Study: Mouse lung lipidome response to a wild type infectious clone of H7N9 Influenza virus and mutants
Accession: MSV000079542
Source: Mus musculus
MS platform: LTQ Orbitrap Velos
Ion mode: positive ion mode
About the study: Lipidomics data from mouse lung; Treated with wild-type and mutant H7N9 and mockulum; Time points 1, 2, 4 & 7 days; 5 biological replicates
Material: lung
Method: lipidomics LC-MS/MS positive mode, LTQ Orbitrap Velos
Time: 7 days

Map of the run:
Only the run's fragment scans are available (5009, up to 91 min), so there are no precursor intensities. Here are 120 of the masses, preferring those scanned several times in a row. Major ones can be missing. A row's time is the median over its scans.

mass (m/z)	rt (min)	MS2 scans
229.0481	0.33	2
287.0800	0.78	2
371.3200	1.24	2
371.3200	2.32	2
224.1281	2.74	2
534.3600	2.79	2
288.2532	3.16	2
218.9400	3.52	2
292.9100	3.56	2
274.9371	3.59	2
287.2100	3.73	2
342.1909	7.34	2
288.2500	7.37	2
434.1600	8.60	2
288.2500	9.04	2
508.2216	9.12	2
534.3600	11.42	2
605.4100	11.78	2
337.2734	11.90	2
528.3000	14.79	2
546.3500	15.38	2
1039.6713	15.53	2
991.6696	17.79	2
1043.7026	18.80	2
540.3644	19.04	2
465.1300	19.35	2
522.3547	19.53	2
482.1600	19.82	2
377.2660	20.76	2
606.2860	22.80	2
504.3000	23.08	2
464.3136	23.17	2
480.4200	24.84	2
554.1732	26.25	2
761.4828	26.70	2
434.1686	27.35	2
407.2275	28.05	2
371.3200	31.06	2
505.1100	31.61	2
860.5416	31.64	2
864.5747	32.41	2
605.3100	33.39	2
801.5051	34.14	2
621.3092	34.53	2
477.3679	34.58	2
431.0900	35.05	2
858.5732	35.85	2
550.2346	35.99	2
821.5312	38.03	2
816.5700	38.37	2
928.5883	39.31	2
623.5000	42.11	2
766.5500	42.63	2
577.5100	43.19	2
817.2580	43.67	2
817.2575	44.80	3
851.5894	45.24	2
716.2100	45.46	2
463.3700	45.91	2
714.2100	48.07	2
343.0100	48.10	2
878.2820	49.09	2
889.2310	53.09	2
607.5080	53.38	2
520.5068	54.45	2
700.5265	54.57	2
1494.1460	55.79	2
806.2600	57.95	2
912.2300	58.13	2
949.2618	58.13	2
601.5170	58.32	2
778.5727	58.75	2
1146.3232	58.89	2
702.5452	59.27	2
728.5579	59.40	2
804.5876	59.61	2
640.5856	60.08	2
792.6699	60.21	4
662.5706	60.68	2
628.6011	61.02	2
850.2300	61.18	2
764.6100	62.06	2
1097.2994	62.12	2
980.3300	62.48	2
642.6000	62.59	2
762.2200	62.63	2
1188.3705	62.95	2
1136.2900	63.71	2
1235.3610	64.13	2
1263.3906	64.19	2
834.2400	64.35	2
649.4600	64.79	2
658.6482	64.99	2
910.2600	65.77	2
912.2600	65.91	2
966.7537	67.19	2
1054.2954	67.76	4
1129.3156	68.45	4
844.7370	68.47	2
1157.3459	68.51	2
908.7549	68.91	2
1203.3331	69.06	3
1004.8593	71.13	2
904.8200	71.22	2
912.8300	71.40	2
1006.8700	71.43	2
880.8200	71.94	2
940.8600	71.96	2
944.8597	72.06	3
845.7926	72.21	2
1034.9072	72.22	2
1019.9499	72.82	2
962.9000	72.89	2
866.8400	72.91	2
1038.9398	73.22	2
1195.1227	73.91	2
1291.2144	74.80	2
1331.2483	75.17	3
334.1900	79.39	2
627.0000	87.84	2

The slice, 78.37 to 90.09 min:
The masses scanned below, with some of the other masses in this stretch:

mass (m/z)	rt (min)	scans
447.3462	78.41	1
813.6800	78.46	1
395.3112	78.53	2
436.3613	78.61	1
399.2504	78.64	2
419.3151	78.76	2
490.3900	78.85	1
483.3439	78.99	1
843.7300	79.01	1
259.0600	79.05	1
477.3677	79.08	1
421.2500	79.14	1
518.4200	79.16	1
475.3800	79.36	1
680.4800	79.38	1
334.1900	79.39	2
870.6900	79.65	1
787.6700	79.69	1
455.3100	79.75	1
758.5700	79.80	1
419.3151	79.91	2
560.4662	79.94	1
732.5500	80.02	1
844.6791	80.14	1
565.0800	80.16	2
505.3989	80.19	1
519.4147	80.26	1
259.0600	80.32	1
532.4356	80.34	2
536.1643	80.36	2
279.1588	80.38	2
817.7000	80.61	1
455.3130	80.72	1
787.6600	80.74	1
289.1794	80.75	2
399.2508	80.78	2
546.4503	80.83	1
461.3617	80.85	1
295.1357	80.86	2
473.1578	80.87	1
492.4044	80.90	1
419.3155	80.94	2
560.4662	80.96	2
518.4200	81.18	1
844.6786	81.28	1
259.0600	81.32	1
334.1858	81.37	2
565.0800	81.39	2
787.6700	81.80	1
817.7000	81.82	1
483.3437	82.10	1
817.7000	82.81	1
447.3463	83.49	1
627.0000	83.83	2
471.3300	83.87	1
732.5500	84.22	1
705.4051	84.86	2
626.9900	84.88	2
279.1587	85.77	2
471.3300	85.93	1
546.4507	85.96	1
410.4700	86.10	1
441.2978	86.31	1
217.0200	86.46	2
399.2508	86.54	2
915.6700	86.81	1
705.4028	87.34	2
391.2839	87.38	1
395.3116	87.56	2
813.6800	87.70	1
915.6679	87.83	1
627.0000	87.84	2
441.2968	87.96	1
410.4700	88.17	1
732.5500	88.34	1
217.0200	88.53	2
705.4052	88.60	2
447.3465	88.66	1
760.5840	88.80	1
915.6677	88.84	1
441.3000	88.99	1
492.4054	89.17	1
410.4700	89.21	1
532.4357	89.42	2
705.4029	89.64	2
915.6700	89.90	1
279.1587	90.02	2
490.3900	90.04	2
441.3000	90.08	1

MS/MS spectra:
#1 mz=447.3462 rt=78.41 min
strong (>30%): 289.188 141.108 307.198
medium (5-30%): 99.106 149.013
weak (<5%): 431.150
Ion formula probably C28H47O4+. A better scan would help confirm this. Some main peaks are unassigned, so the spectrum may be mixed.

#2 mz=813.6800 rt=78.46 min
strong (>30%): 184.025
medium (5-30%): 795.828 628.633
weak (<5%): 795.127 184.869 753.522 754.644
Ion formula probably C47H94N2O6P+. Estimated probability 0.55.

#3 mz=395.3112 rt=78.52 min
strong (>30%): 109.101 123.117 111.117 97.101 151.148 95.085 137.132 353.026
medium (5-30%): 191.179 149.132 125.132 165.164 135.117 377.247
By mass alone: 165.164 C12H21+, 151.148 C11H19+, 149.132 C11H17+, 137.132 C10H17+, 135.117 C10H15+, 125.132 C9H17+, 123.117 C9H15+, 111.117 C8H15+, 109.101 C8H13+, 97.101 C7H13+, 95.085 C7H11+.

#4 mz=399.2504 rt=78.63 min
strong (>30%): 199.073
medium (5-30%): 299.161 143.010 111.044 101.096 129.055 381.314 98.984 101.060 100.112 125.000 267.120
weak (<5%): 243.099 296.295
[M+H]+ of C18H39O7P; probably Tri(butoxyethyl)phosphate, CCCCOCCOP(=O)(OCCOCCCC)OCCOCCCC or a near isomer. Estimated probability 0.88. Likely class: Organic phosphoric acids and derivatives.
Chance of each structure for C18H39O7P [M+H]+: Tri(butoxyethyl)phosphate, CCCCOCCOP(=O)(OCCOCCCC)OCCOCCCC 44%; other 56%
Annotated peaks: 299.161 C12H28O6P+; 243.099 C8H20O6P+; 199.073 C6H16O5P+; 143.010 C2H8O5P+; 129.055 C6H9O3+; 125.000 C2H6O4P+; 111.044 C6H7O2+; 101.096 C6H13O+; 101.060 C5H9O2+; 98.984 H4O4P+

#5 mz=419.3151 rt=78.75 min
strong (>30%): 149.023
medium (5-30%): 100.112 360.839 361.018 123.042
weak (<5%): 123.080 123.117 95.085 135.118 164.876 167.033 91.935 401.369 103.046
Ion formula probably C26H43O4+. Estimated probability 0.89. Likely class: Benzene and substituted derivatives. A better scan would help confirm this.
Annotated peaks: 149.023 C8H5O3+

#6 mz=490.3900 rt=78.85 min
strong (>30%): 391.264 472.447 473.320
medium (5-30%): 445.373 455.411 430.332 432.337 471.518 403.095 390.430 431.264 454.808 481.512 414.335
Ion formula probably C30H52NO4+. A better scan would help confirm this. Some main peaks are unassigned, so the spectrum may be mixed.

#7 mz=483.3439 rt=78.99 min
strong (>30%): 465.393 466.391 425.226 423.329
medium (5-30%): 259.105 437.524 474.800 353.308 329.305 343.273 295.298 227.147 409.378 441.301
Ion formula probably C29H48NaO4+. Another ion of the same compound would help confirm this.

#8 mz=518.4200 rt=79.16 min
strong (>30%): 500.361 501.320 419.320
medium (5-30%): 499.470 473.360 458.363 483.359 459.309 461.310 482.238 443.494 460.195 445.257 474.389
Ion formula probably C32H56NO4+.

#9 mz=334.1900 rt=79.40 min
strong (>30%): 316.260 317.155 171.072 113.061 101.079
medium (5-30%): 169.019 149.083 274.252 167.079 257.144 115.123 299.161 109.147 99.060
By mass alone: 115.123 C6H15N2+.

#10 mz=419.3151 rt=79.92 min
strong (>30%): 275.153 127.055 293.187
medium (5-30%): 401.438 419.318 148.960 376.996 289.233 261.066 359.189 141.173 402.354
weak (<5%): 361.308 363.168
Ion formula C26H43O4+; adduct and structure open. A better scan would help confirm this. Some main peaks are unassigned, so the spectrum may be mixed.

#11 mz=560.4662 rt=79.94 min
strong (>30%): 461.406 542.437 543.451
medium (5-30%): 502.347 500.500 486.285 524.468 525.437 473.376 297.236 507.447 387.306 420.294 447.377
Ion formula probably C35H62NO4+. A better scan would help confirm this.

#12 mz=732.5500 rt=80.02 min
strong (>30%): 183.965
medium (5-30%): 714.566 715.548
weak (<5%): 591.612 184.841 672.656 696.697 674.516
Ion formula probably C40H79NO8P+. A better scan would help confirm this. Estimated probability 0.62.
Annotated peaks: 183.965 C2H3NO7P+

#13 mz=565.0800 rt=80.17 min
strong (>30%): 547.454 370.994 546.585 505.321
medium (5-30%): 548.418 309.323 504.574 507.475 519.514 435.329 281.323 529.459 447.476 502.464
Ion formula probably C16H27N2O16P2+. A better scan would help confirm this.

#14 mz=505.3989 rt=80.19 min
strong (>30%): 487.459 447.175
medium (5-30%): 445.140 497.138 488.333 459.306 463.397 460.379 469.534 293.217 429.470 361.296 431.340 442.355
Ion formula probably C30H53N2O4+. A better scan would help confirm this. Some main peaks are unassigned, so the spectrum may be mixed.

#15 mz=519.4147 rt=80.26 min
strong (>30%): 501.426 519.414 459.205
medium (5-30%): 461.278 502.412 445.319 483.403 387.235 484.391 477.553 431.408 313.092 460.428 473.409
Ion formula probably C31H55N2O4+. A better scan would help confirm this. Some main peaks are unassigned, so the spectrum may be mixed.

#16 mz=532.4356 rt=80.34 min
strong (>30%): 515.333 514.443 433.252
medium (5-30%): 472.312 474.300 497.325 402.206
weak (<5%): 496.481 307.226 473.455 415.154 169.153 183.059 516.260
Ion formula probably C33H58NO4+. A better scan would help confirm this. Some main peaks are unassigned, so the spectrum may be mixed.

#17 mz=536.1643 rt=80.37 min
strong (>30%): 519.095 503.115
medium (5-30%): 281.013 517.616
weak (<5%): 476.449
Reads as siloxane background ion. A better scan would help confirm this. Estimated probability 0.93.

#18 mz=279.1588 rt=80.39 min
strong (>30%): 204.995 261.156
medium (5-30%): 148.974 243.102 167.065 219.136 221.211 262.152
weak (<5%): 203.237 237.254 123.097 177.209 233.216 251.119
Ion formula C16H23O4+; adduct and structure open. A better scan would help confirm this. Some main peaks are unassigned, so the spectrum may be mixed.

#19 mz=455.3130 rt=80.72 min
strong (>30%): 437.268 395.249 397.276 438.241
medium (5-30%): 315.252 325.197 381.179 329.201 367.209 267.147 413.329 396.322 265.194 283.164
Ion formula probably C27H44NaO4+. A better scan would help confirm this.

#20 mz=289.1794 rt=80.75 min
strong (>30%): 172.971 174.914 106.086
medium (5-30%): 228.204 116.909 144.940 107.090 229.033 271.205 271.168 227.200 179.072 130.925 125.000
Ion formula probably C18H25O3+. The call may need more than this one scan. Some main peaks are unassigned, so the spectrum may be mixed.

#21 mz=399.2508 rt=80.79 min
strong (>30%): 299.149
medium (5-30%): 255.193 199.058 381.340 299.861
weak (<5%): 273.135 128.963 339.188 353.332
Ion formula C18H40O7P+; adduct and structure open. A better scan would help confirm this. Some main peaks are unassigned, so the spectrum may be mixed.

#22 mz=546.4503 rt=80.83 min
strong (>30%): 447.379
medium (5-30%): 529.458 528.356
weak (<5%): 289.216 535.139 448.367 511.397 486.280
Ion formula probably C34H60NO4+. A better scan would help confirm this.

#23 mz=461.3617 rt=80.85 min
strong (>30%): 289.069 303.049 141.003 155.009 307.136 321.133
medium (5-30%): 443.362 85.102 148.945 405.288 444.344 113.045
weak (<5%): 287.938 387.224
Ion formula C29H49O4+; adduct and structure open. A better scan would help confirm this. Some main peaks are unassigned, so the spectrum may be mixed.

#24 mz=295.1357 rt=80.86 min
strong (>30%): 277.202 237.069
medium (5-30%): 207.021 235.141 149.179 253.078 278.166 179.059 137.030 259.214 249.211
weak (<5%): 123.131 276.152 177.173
Reads as siloxane background ion. A better scan would help confirm this. Estimated probability 0.93.

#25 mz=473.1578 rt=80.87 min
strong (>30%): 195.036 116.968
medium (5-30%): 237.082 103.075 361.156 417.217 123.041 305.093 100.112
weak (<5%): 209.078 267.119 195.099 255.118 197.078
By mass alone: 103.075 C5H11O2+, 100.112 C6H14N+.

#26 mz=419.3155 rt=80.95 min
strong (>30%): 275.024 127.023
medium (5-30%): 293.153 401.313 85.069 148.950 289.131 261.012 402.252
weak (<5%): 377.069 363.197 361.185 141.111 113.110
Ion formula probably C26H43O4+. A better scan would help confirm this. Some main peaks are unassigned, so the spectrum may be mixed.

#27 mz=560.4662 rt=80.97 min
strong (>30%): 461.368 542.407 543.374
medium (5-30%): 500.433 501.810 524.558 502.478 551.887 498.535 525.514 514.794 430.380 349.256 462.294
Ion formula probably C35H62NO4+. A better scan would help confirm this.

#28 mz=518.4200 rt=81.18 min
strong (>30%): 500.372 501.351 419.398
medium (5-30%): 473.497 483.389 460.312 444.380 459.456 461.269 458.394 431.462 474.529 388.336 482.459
Ion formula probably C32H56NO4+.

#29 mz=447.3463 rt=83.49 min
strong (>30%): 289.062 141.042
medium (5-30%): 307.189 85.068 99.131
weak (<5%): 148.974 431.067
Likely formula C28H46O4 ([M+H]+, ion C28H47O4+). Some main peaks are unassigned, so the spectrum may be mixed.

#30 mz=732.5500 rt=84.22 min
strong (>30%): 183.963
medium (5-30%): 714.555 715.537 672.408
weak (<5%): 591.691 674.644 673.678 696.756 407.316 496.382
Tentative formulas, best first: C40H79NO8P+ 0.14.

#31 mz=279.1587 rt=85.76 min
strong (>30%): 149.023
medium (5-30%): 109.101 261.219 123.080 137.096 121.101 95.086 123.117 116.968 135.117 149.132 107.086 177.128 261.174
Likely formula C16H22O4 ([M+H]+, ion C16H23O4+). Estimated probability 0.95. Likely class: Benzene and substituted derivatives.
Chance of each structure for C16H22O4 [M+H]+: Dibutyl phthalate, CCCCOC(=O)c1ccccc1C(=O)OCCCC 22%; Diisobutyl phthalate, CC(C)COC(=O)c1ccccc1C(=O)OCC(C)C 8%; MEHP, CCCCC(CC)COC(=O)c1ccccc1C(=O)O 4%; Di-tert-butyl phthalate, CC(C)(C)OC(=O)c1ccccc1C(=O)OC(C)(C)C 3%; Octyl hydrogen phthalate, CCCCCCCCOC(=O)c1ccccc1C(=O)O 3%; other 60%
Annotated peaks: 177.128 C12H17O+; 149.132 C11H17+; 149.023 C8H5O3+; 137.096 C9H13O+; 135.117 C10H15+; 123.117 C9H15+; 123.080 C8H11O+; 121.101 C9H13+; 109.101 C8H13+; 107.086 C8H11+; 95.086 C7H11+

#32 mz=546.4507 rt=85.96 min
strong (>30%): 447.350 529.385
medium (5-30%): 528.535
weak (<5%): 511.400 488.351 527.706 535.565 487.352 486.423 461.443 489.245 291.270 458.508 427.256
Ion formula probably C34H60NO4+.

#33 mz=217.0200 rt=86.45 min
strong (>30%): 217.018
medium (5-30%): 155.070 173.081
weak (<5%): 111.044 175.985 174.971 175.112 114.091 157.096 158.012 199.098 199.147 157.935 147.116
No confident match or formula.

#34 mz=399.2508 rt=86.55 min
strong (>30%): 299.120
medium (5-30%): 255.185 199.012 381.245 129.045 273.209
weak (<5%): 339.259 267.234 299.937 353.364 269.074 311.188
Ion formula C18H40O7P+; adduct and structure open. A better scan would help confirm this. Some main peaks are unassigned, so the spectrum may be mixed.

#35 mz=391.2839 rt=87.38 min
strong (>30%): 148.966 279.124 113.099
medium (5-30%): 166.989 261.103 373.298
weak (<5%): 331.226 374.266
Ion formula probably C24H39O4+. Another ion of the same compound would help confirm this. Some main peaks are unassigned, so the spectrum may be mixed.

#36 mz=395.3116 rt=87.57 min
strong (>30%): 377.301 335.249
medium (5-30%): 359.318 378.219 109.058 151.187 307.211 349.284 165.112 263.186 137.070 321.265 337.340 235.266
Precursor loses H2O to 377.301.

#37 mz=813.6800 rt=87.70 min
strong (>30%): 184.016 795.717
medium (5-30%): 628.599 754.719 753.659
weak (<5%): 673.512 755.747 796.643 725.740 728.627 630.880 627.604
Tentatively the lipid SM 42:2;O2 (C47H93N2O6P, [M+H]+). A better scan would help confirm this. Estimated probability 0.63.
Annotated peaks: 184.016 C7H7NO3P+

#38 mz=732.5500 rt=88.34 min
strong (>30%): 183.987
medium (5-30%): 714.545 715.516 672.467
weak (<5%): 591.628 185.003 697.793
Tentative formulas, best first: C40H79NO8P+ 0.22.

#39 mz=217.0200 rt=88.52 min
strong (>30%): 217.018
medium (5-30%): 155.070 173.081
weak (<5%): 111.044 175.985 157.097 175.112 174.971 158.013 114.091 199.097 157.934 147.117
No annotation.

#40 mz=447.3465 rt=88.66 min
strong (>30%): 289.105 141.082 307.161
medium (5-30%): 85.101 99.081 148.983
Ion formula probably C28H47O4+. A better scan would help confirm this. Some main peaks are unassigned, so the spectrum may be mixed.

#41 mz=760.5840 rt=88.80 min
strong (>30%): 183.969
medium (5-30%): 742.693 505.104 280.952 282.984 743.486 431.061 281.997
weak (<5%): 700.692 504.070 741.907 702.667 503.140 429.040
Ion formula C42H83NO8P+; adduct and structure open. A better scan would help confirm this. Some main peaks are unassigned, so the spectrum may be mixed.

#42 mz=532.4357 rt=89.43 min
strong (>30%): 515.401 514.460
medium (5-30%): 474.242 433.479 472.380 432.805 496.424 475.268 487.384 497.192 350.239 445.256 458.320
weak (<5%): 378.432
Ion formula probably C33H58NO4+.

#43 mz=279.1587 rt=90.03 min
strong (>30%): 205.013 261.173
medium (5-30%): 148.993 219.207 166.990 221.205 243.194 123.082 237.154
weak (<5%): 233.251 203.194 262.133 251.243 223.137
Ion formula C16H23O4+; adduct and structure open. A better scan would help confirm this. Some main peaks are unassigned, so the spectrum may be mixed.

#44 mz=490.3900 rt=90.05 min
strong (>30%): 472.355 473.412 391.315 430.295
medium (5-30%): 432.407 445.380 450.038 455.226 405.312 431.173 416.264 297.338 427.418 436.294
Ion formula probably C30H52NO4+. A better scan would help confirm this.

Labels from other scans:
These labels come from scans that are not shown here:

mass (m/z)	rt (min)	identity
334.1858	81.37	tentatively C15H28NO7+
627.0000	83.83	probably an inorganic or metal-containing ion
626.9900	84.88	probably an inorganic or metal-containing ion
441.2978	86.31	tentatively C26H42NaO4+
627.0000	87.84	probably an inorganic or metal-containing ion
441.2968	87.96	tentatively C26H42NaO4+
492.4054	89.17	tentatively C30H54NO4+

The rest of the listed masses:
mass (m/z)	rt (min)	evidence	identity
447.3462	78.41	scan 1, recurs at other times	tentatively C28H47O4+ (the spectrum may be mixed) (perhaps background, or a peak's tail)
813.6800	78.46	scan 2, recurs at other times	tentatively C47H94N2O6P+ (perhaps background, or a peak's tail)
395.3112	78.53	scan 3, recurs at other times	unassigned (perhaps background, or a peak's tail)
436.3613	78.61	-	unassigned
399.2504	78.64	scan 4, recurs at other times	likely Tri(butoxyethyl)phosphate or an isomer, C18H39O7P [M+H]+, usually a lab contaminant (perhaps background, or a peak's tail)
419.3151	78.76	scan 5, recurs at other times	tentatively C26H43O4+ (perhaps background, or a peak's tail)
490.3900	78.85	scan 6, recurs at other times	tentatively C30H52NO4+ (the spectrum may be mixed) (perhaps background, or a peak's tail)
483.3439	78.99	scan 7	tentatively C29H48NaO4+
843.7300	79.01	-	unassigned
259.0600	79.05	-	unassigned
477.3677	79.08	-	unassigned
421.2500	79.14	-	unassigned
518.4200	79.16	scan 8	tentatively C32H56NO4+
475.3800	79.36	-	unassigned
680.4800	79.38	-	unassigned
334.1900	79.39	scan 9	unassigned
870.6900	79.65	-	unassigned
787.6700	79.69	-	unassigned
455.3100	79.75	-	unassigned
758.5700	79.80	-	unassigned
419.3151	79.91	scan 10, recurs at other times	probably C26H43O4+ (the spectrum may be mixed) (perhaps background, or a peak's tail)
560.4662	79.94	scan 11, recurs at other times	tentatively C35H62NO4+ (perhaps background, or a peak's tail)
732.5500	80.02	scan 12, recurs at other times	tentatively C40H79NO8P+ (perhaps background, or a peak's tail)
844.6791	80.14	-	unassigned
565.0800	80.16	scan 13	tentatively C16H27N2O16P2+
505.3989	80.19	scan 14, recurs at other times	tentatively C30H53N2O4+ (the spectrum may be mixed) (perhaps background, or a peak's tail)
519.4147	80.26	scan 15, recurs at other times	tentatively C31H55N2O4+ (the spectrum may be mixed) (perhaps background, or a peak's tail)
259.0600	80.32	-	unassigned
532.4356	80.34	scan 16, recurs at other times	tentatively C33H58NO4+ (the spectrum may be mixed) (perhaps background, or a peak's tail)
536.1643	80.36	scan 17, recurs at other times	probably a siloxane background ion (perhaps background, or a peak's tail)
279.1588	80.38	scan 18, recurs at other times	probably C16H23O4+ (the spectrum may be mixed) (perhaps background, or a peak's tail)
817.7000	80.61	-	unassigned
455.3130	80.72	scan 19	tentatively C27H44NaO4+
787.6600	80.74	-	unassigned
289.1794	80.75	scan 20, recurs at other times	tentatively C18H25O3+ (the spectrum may be mixed) (perhaps background, or a peak's tail)
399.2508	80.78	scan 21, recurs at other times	probably C18H40O7P+ (the spectrum may be mixed) (perhaps background, or a peak's tail)
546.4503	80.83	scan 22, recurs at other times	tentatively C34H60NO4+ (perhaps background, or a peak's tail)
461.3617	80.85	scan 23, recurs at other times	probably C29H49O4+ (the spectrum may be mixed) (perhaps background, or a peak's tail)
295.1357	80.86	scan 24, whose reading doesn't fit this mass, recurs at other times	unassigned (perhaps background, or a peak's tail)
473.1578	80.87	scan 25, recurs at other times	unassigned (perhaps background, or a peak's tail)
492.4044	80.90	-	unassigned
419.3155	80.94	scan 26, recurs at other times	tentatively C26H43O4+ (the spectrum may be mixed) (perhaps background, or a peak's tail)
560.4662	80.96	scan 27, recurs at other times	tentatively C35H62NO4+ (perhaps background, or a peak's tail)
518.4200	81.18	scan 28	tentatively C32H56NO4+
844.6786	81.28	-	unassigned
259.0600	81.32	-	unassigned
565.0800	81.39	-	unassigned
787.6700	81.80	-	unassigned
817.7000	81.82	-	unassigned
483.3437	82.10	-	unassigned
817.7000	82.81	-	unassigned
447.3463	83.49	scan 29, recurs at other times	probably C28H46O4 [M+H]+ (the spectrum may be mixed) (perhaps background, or a peak's tail)
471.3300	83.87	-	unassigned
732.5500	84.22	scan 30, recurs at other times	unassigned (perhaps background, or a peak's tail)
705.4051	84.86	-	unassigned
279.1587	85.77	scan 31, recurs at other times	probably C16H22O4 [M+H]+ (perhaps background, or a peak's tail)
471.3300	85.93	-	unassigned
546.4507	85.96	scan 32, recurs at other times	tentatively C34H60NO4+ (perhaps background, or a peak's tail)
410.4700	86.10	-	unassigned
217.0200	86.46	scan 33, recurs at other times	unassigned (perhaps background, or a peak's tail)
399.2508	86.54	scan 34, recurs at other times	probably C18H40O7P+ (the spectrum may be mixed) (perhaps background, or a peak's tail)
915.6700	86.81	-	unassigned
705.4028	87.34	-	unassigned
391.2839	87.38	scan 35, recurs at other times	tentatively C24H39O4+ (the spectrum may be mixed) (perhaps background, or a peak's tail)
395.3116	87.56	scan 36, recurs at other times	unassigned (perhaps background, or a peak's tail)
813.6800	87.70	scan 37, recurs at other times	tentatively SM 42:2;O2, C47H93N2O6P [M+H]+ (perhaps background, or a peak's tail)
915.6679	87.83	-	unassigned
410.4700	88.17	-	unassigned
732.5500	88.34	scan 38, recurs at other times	unassigned (perhaps background, or a peak's tail)
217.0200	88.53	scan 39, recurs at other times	unassigned (perhaps background, or a peak's tail)
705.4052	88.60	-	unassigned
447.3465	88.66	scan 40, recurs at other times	tentatively C28H47O4+ (the spectrum may be mixed) (perhaps background, or a peak's tail)
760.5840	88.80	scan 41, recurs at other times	probably C42H83NO8P+ (the spectrum may be mixed) (perhaps background, or a peak's tail)
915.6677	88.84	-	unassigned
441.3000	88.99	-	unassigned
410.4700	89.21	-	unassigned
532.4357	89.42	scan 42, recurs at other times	tentatively C33H58NO4+ (perhaps background, or a peak's tail)
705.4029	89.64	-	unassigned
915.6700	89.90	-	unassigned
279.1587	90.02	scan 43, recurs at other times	probably C16H23O4+ (the spectrum may be mixed) (perhaps background, or a peak's tail)
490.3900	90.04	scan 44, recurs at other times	tentatively C30H52NO4+ (perhaps background, or a peak's tail)
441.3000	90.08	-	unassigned